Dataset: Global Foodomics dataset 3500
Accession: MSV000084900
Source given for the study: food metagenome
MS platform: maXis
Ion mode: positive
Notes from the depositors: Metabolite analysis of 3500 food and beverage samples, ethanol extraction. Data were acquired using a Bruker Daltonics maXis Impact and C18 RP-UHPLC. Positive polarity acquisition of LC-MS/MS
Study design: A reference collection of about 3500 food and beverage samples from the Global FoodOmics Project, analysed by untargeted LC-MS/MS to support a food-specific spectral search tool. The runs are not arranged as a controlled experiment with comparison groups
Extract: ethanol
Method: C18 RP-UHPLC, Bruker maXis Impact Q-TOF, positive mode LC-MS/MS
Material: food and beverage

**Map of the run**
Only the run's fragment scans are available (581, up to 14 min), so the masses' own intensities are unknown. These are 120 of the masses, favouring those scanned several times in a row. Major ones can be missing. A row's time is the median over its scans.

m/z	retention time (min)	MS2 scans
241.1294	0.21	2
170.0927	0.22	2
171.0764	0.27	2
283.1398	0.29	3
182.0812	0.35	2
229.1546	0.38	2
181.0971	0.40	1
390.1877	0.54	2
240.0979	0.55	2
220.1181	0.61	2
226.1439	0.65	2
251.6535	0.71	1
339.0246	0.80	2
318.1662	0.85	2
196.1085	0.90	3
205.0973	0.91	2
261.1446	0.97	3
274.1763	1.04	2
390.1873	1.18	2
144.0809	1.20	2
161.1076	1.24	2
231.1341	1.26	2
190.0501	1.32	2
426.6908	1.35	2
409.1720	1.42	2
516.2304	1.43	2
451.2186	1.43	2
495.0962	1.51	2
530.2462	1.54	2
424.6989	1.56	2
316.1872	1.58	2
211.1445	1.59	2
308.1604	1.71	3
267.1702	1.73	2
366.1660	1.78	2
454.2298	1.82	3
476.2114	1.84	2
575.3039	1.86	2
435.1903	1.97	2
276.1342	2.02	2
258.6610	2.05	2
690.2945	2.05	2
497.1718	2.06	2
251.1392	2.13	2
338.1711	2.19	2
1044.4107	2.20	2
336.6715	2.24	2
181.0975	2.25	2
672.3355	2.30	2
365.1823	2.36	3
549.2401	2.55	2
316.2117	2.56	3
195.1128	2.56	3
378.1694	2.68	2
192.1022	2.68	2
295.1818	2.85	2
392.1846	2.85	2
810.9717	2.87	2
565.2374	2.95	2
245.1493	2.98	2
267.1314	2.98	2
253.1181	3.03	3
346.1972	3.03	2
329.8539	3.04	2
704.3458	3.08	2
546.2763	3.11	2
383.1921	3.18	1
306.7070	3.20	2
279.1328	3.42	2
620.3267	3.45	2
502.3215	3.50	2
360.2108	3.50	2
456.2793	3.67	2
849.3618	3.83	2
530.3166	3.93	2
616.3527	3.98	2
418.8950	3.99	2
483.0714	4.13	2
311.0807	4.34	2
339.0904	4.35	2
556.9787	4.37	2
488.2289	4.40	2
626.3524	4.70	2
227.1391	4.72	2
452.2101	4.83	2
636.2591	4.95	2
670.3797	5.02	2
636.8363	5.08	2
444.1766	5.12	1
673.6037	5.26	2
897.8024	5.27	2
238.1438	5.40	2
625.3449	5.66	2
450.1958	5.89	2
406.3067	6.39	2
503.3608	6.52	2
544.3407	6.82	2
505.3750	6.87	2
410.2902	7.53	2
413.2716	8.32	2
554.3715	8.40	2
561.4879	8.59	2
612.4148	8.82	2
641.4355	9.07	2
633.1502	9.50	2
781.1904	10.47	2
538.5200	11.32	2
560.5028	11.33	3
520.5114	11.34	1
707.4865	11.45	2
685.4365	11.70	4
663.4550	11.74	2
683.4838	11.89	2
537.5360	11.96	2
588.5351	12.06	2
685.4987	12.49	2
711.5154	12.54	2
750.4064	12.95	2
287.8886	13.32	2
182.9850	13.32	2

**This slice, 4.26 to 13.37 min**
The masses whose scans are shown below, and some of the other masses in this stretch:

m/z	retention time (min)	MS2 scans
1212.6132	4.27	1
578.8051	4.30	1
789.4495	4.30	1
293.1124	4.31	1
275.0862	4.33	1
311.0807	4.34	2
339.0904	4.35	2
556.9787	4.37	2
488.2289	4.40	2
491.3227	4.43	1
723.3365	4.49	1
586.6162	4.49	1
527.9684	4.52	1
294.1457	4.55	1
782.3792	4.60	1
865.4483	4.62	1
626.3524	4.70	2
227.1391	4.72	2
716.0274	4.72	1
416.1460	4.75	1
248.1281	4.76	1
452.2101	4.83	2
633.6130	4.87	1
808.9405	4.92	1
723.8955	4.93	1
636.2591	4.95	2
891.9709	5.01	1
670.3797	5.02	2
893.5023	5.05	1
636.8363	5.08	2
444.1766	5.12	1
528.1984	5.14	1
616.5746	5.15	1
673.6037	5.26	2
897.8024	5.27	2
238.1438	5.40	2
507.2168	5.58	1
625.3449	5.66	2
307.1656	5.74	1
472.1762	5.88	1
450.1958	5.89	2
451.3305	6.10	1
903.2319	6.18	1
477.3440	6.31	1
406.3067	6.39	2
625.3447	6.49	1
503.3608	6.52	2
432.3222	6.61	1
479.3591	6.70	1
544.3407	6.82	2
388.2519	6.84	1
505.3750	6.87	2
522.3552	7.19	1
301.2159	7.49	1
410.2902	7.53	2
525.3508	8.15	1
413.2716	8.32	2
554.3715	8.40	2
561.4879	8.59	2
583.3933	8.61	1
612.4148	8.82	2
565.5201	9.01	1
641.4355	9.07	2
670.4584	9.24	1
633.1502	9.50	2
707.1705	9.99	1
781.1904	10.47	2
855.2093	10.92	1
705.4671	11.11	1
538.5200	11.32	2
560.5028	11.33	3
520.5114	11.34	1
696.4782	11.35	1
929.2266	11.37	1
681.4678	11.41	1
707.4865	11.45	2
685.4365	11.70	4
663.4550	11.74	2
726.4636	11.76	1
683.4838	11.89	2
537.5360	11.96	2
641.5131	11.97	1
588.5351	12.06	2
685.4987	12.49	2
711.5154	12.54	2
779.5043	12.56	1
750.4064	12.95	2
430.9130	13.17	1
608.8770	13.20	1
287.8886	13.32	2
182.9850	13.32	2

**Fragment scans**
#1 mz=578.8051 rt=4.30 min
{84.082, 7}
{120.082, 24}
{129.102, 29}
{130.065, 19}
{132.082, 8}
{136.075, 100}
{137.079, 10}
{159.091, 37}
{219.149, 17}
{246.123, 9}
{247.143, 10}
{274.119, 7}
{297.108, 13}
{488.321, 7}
By mass alone: 159.091 C10H11N2+, 132.082 C9H10N+, 120.082 C8H10N+, 84.082 C5H10N+. Often a marker: 159.091 (tryptophan immonium), 120.082 (phenylalanine immonium); isomers are possible. No confident formula. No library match.

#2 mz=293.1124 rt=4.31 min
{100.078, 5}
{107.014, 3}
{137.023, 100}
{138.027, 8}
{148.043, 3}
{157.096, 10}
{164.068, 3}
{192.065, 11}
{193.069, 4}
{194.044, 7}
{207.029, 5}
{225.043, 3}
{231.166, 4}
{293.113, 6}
Candidate ion formulas, none certain: C14H17N2O5+ 0.13. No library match.

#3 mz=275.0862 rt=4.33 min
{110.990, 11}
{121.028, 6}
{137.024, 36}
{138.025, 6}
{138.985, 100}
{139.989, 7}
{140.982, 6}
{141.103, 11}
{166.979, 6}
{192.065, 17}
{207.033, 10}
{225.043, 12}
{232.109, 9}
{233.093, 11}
Probably not a sample metabolite as such: calcium adduct ion, CaC10H21NO3S+. Confidence 0.60.

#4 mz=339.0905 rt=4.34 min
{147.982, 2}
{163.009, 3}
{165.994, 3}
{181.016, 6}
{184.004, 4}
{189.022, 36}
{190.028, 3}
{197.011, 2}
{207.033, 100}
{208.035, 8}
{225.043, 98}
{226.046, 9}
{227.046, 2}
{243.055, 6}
Likely siloxane background ion. Confidence 0.95.

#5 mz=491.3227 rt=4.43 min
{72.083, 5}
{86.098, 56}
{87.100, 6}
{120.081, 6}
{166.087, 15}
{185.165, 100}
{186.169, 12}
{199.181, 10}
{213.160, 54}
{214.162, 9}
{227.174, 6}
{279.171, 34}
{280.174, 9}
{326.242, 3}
[M+H]+ of C26H42N4O5; a weak lead is CC(C)CC(N)C(=O)NC(CC(C)C)C(=O)NC(C(=O)NC(Cc1ccccc1)C(=O)O)C(C)C or something close to it. Confidence 0.53. Class: Polypeptides.
Peak formulas, by exact mass:
  m/z 86.098 C5H12N+
  m/z 120.081 C8H10N+
  m/z 166.087 C9H12NO2+
  m/z 185.165 C10H21N2O+
  m/z 199.181 C11H23N2O+
  m/z 213.160 C11H21N2O2+
  m/z 279.171 C15H23N2O3+

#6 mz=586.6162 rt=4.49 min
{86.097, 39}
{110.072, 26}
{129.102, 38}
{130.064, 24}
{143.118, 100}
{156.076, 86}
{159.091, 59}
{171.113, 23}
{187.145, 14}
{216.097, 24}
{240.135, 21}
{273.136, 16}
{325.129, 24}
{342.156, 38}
By mass alone: 171.113 C8H15N2O2+, 143.118 C7H15N2O+. No confident formula. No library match.

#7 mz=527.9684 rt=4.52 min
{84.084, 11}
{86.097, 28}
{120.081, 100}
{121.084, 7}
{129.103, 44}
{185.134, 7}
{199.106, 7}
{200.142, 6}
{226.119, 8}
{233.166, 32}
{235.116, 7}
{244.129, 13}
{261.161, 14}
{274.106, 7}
By mass alone: 120.081 C8H10N+. Often a marker: 120.081 (phenylalanine immonium); isomers are possible. No confident formula. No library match.

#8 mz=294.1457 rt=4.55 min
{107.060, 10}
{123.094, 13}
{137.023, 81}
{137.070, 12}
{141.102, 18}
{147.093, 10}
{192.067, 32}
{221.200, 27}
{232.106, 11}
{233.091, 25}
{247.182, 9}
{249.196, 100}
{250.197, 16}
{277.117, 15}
No confident formula. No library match.

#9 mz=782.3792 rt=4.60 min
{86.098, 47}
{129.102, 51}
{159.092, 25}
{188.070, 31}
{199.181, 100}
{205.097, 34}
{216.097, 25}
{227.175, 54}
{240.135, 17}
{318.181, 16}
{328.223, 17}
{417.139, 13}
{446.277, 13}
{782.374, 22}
By mass alone: 159.092 C10H11N2+. Often a marker: 159.092 (tryptophan immonium); isomers are possible. No confident formula. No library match.

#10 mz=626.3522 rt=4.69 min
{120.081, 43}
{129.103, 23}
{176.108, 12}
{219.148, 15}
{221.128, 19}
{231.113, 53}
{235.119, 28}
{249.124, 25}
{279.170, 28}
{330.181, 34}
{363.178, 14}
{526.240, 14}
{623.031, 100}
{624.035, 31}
By mass alone: 120.081 C8H10N+. Often a marker: 120.081 (phenylalanine immonium); isomers are possible. No confident formula. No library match.

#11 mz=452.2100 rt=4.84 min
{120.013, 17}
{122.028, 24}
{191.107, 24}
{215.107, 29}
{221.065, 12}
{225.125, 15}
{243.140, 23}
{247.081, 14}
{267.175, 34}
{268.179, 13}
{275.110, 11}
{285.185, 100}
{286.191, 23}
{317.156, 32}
C23H34NO6S+; most likely C23H33NO6S as [M+H]+. No structure assigned. Confidence 0.91. Class: Prenol lipids.
Peak formulas, by exact mass:
  m/z 120.013 C3H6NO2S+
  m/z 122.028 C3H8NO2S+
  m/z 191.107 C12H15O2+
  m/z 215.107 C14H15O2+
  m/z 267.175 C19H23O+
  m/z 275.110 C16H19O2S+
  m/z 285.185 C19H25O2+

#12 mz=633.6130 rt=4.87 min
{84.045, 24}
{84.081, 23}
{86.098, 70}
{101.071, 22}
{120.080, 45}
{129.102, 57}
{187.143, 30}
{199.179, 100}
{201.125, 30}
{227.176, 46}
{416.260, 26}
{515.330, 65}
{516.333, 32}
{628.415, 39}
By mass alone: 101.071 C4H9N2O+, 84.081 C5H10N+. Often a marker: 84.081 (lysine or pipecolate immonium); isomers are possible. No confident formula. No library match.

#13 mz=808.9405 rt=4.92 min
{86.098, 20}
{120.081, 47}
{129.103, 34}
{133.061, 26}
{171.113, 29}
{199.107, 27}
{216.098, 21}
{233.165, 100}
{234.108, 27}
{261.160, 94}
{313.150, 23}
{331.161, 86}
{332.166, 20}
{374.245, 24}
By mass alone: 171.113 C8H15N2O2+, 120.081 C8H10N+. Often a marker: 120.081 (phenylalanine immonium); isomers are possible. No confident formula. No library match.

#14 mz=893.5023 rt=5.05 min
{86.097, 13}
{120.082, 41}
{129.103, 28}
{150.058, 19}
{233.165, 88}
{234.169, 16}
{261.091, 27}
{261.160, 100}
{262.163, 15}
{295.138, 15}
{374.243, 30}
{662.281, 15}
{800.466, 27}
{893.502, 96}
No confident formula. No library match.

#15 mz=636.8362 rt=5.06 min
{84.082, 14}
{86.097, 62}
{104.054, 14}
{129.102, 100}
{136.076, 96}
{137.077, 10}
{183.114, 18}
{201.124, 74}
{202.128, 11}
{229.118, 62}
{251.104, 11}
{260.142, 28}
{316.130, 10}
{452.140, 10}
By mass alone: 136.076 C8H10NO+, 86.097 C5H12N+. Often a marker: 136.076 (tyrosine immonium), 86.097 (leucine or isoleucine immonium); isomers are possible. No confident formula. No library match.

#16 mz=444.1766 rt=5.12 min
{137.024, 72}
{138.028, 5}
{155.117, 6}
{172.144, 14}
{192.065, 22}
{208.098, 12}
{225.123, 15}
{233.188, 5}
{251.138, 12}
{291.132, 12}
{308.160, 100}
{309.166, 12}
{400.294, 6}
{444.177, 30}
Composition C22H26N3O7+; not identified further.

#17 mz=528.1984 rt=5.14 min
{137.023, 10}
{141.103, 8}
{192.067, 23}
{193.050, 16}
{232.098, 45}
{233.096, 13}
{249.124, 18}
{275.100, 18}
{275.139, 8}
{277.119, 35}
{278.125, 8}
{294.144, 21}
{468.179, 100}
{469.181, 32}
Losses from the precursor: C2H4O2 to 468.179. Candidate ion formulas, none certain: C26H30N3O9+ 0.70. If right, neutral C26H29N3O9, [M+H]+. Under C26H30N3O9+: fragments: 468.179 C24H26N3O7+, 277.119 C14H17N2O4+, 275.139 C15H19N2O3+, 249.124 C13H17N2O3+, 233.096 C17H13O+, 232.098 C13H14NO3+, 193.050 C10H9O4+, 192.067 C10H10NO3+, 141.103 C7H13N2O+, 137.023 C7H5O3+. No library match.

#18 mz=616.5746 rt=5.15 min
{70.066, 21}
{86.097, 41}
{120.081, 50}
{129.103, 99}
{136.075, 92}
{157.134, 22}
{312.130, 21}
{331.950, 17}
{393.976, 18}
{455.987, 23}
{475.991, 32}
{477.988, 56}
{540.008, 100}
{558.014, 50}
By mass alone: 157.134 C8H17N2O+, 120.081 C8H10N+, 86.097 C5H12N+. Often a marker: 120.081 (phenylalanine immonium), 86.097 (leucine or isoleucine immonium); isomers are possible. No confident formula. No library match.

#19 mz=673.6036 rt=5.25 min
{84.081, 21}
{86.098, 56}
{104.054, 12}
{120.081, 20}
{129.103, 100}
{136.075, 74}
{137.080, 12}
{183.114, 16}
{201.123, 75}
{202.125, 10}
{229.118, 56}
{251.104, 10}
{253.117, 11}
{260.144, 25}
By mass alone: 120.081 C8H10N+, 84.081 C5H10N+. Often a marker: 120.081 (phenylalanine immonium), 84.081 (lysine or pipecolate immonium); isomers are possible. No confident formula. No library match.

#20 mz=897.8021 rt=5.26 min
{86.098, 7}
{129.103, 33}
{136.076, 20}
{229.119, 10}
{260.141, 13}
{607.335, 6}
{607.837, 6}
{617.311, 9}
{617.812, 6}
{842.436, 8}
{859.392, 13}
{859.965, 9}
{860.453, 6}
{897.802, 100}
By mass alone: 136.076 C8H10NO+. Often a marker: 136.076 (tyrosine immonium); isomers are possible. No confident formula. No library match.

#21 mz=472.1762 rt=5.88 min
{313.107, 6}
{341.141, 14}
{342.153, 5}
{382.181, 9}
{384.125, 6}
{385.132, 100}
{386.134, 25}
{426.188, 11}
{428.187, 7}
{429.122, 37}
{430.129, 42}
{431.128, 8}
Tentative composition C23H31NNaO6S+. Another ion of the same compound would help confirm this. Confidence 0.73.
Peak formulas, by exact mass:
  m/z 313.107 C18H17O5+
  m/z 341.141 C15H26NaO5S+
  m/z 342.153 C20H24NO2S+
  m/z 382.181 C21H29NNaO2S+
  m/z 384.125 C19H23NNaO4S+
  m/z 385.132 C19H24NNaO4S+•
  m/z 426.188 C22H29NNaO6+
  m/z 428.187 C22H31NNaO4S+
  m/z 429.122 C20H24NNaO6S+•
  m/z 430.129 C20H25NNaO6S+

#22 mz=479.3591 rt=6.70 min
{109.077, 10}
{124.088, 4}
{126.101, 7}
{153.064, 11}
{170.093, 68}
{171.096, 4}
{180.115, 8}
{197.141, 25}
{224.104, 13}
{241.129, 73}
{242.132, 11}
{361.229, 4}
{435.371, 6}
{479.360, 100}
Composition C26H47N4O4+; not identified further. Confidence 0.99. Class: Carboxylic acids and derivatives.
Peak formulas, by exact mass:
  m/z 109.077 C6H9N2+
  m/z 124.088 C6H10N3+
  m/z 170.093 C7H12N3O2+
  m/z 180.115 C11H16O2+•
  m/z 197.141 C9H17N4O+
  m/z 224.104 C10H14N3O3+
  m/z 435.371 C25H47N4O2+
  m/z 479.360 C26H47N4O4+ precursor

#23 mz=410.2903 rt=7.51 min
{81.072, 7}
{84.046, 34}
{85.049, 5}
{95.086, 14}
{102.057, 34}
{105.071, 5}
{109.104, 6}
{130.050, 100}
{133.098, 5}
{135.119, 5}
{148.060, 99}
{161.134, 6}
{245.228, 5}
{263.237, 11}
C23H40NO5+; most likely C23H39NO5 as [M+H]+. No structure assigned. Another ion of the same compound would help confirm this. Confidence 0.84.
Peak formulas, by exact mass:
  m/z 95.086 C7H11+
  m/z 130.050 C5H8NO3+
  m/z 148.060 C5H10NO4+
  m/z 263.237 C18H31O+

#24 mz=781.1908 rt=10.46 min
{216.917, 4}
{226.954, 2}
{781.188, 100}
Likely siloxane background ion. This scan alone may not settle the call. Confidence 0.93.

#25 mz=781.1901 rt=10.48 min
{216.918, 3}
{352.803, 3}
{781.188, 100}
Likely siloxane background ion. This scan alone may not settle the call. Confidence 0.93.

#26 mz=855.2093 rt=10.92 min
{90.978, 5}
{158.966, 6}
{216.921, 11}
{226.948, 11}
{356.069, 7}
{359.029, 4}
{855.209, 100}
Likely siloxane background ion. This scan alone may not settle the call. Confidence 0.93.

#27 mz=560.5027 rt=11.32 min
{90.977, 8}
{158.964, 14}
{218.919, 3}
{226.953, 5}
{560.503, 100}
Composition C34H67NNaO3+; not identified further. Another ion of the same compound would help confirm this.

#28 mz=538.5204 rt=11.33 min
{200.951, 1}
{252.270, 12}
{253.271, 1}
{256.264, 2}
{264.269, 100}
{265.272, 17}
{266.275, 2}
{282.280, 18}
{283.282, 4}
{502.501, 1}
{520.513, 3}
[M+H]+ of Cer 18:1;O2/16:0, C34H67NO3 (rule-based lipid annotation).
Peak formulas, by exact mass:
  m/z 252.270 C17H34N+
  m/z 264.269 C18H34N+
  m/z 282.280 C18H36NO+

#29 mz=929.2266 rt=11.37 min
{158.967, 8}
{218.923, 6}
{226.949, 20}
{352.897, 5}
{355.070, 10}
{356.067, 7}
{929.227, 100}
Likely siloxane background ion. This scan alone may not settle the call. Confidence 0.93.

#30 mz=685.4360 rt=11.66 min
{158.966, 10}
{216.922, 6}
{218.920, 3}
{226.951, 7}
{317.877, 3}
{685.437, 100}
Composition C42H63NaO4P+; not identified further. Another ion of the same compound would help confirm this.

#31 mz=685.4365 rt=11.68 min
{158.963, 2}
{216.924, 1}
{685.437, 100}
Composition C42H63NaO4P+; not identified further. Another ion of the same compound would help confirm this.

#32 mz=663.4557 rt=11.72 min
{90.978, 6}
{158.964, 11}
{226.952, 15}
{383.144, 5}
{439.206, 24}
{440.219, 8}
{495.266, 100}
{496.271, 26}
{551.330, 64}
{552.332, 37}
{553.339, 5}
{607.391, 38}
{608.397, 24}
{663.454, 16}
Neutral formula C42H63O4P ([M+H]+); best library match Tris(2,4-di-tert-butylphenyl)phosphate, SMILES P(=O)(Oc1ccc(C(C)(C)C)cc1C(C)(C)C)(Oc1ccc(C(C)(C)C)cc1C(C)(C)C)Oc1ccc(C(C)(C)C)cc1C(C)(C)C. Stereochemistry is not determined. Compound class: Organic acids and derivatives / Organic phosphoric acids and derivatives.
Peak formulas, by exact mass:
  m/z 439.206 C26H32O4P+
  m/z 495.266 C30H40O4P+
  m/z 551.330 C34H48O4P+
  m/z 607.391 C38H56O4P+
  m/z 663.454 C42H64O4P+ precursor

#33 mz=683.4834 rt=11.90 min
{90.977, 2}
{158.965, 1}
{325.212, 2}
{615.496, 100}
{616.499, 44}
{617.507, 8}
Candidate ion formulas, none certain: C39H72O5PS+ 0.14. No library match.

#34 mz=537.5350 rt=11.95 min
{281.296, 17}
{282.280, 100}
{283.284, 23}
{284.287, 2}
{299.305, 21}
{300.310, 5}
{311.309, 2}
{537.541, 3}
[M+H]+ of C34H68N2O2; a weak lead is N-[2-(hexadecanoylamino)ethyl]hexadecanamide, CCCCCCCCCCCCCCCC(=O)NCCNC(=O)CCCCCCCCCCCCCCC or something close to it. Confidence 0.67. Class: Fatty Acyls. This scan alone may not settle the call.
Peak formulas, by exact mass:
  m/z 281.296 C18H37N2+
  m/z 282.280 C18H36NO+
  m/z 537.541 C34H69N2O2+ precursor

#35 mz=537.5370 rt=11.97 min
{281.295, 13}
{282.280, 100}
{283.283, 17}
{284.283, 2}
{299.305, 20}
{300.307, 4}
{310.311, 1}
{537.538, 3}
[M+H]+ of C34H68N2O2; a weak lead is N-[2-(hexadecanoylamino)ethyl]hexadecanamide, CCCCCCCCCCCCCCCC(=O)NCCNC(=O)CCCCCCCCCCCCCCC or something close to it. Confidence 0.68. Class: Fatty Acyls.
Peak formulas, by exact mass:
  m/z 281.295 C18H37N2+
  m/z 282.280 C18H36NO+
  m/z 537.538 C34H69N2O2+ precursor

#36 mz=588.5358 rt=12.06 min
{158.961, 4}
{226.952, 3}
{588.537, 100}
Likely inorganic or metal-containing ion. This scan alone may not settle the call. Confidence 0.78.

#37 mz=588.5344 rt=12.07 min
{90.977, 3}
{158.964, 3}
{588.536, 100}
Likely inorganic or metal-containing ion. This scan alone may not settle the call. Confidence 0.78.

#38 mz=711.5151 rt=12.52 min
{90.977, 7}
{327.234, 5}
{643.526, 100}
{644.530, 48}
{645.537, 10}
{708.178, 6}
Candidate ion formulas, none certain: C41H76O5PS+ 0.11. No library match.

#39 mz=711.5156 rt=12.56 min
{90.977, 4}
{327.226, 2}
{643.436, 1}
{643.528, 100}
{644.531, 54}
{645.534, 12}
Candidate ion formulas, none certain: C41H76O5PS+ 0.09. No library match.

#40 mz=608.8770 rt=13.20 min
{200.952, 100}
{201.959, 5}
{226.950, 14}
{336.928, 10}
Likely inorganic or metal-containing ion. Confidence 0.80.

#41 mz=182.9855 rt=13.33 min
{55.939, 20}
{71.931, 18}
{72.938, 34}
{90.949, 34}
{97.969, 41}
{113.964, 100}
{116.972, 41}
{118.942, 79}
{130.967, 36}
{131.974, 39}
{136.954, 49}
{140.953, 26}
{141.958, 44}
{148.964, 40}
Likely inorganic or metal-containing ion. Confidence 0.80.

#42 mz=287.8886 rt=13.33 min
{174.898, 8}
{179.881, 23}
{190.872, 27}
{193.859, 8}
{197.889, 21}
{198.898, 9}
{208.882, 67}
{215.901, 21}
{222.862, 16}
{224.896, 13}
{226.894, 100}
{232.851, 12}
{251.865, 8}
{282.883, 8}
Likely inorganic or metal-containing ion. Confidence 0.80.

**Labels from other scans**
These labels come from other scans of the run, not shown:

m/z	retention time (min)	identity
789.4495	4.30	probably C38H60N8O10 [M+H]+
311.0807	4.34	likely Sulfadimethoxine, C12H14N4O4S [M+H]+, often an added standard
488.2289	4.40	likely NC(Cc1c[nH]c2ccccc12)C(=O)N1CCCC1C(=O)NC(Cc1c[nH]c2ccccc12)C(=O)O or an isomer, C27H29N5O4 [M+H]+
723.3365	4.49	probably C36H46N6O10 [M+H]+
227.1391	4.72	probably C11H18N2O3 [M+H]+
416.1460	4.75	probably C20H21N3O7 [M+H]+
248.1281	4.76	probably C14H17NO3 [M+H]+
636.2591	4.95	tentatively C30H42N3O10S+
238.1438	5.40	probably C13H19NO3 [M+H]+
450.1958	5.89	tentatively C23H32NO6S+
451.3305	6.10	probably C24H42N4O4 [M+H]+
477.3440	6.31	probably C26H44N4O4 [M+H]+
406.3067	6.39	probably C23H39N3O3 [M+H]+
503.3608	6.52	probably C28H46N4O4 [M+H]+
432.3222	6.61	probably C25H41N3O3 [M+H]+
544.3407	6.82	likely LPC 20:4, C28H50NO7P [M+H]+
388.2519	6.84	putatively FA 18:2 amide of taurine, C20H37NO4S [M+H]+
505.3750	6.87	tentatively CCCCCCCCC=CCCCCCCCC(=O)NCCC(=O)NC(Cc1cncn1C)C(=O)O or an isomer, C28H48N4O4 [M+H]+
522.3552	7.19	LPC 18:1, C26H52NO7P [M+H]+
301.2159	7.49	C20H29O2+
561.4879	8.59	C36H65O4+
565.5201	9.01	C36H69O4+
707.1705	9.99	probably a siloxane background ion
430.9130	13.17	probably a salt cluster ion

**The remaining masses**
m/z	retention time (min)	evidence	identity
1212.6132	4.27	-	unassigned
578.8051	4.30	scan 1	unassigned
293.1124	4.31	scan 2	unassigned
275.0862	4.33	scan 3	probably a calcium adduct ion
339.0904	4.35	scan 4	probably a siloxane background ion
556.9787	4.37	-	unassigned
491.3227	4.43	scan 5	tentatively CC(C)CC(N)C(=O)NC(CC(C)C)C(=O)NC(C(=O)NC(Cc1ccccc1)C(=O)O)C(C)C or an isomer, C26H42N4O5 [M+H]+
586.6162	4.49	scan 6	unassigned
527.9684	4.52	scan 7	unassigned
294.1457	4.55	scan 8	unassigned
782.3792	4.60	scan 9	unassigned
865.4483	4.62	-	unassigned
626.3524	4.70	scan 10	unassigned
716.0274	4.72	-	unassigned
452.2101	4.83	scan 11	probably C23H33NO6S [M+H]+
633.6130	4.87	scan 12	unassigned
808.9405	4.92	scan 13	unassigned
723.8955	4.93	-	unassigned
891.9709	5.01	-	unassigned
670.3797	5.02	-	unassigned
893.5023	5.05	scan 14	unassigned
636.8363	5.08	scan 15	unassigned
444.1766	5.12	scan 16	probably C22H26N3O7+
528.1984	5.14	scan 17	unassigned
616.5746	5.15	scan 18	unassigned
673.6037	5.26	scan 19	unassigned
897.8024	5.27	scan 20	unassigned
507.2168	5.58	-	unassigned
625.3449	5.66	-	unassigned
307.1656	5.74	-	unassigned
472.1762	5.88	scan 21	tentatively C23H31NNaO6S+
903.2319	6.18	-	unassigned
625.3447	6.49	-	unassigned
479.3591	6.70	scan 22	C26H47N4O4+
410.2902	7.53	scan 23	probably C23H39NO5 [M+H]+
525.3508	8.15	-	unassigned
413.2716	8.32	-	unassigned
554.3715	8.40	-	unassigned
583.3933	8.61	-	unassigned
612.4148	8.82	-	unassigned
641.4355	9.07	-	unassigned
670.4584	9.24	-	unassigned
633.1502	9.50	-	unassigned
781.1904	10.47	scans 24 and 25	probably a siloxane background ion
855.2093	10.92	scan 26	probably a siloxane background ion
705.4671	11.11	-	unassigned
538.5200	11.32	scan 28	Cer 18:1;O2/16:0, C34H67NO3 [M+H]+
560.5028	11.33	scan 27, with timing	probably [M+Na]+ of the molecule that gives 538.5200 (Cer 18:1;O2/16:0)
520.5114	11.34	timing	probably [M+H-H2O]+ of the molecule that gives 538.5200 (Cer 18:1;O2/16:0)
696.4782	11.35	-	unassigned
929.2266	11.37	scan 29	probably a siloxane background ion
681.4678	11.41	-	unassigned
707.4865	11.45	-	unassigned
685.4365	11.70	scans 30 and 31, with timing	probably [M+Na]+ of the molecule that gives 663.4550 (putatively Tris(2,4-di-tert-butylphenyl)phosphate), usually a lab contaminant
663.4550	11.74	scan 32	putatively Tris(2,4-di-tert-butylphenyl)phosphate, C42H63O4P [M+H]+, usually a lab contaminant
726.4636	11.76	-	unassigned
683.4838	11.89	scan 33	unassigned
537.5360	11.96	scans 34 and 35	tentatively N-[2-(hexadecanoylamino)ethyl]hexadecanamide or an isomer, C34H68N2O2 [M+H]+, usually a lab contaminant
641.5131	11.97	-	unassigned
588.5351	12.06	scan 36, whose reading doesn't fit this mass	unassigned
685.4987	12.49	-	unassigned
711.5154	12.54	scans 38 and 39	unassigned
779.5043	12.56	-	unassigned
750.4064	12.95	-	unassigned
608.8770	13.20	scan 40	probably an inorganic or metal-containing ion
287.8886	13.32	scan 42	probably an inorganic or metal-containing ion
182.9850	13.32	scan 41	probably an inorganic or metal-containing ion

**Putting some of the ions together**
- At 11.32 min, 3 masses probably come from one molecule, Cer 18:1;O2/16:0 (C34H67NO3): 538.5200 [M+H]+, 560.5028 [M+Na]+ and 520.5114 [M+H-H2O]+.
- At 11.74 min, 2 masses probably come from one molecule, putatively Tris(2,4-di-tert-butylphenyl)phosphate (C42H63O4P), usually a lab contaminant: 663.4550 [M+H]+ and 685.4365 [M+Na]+.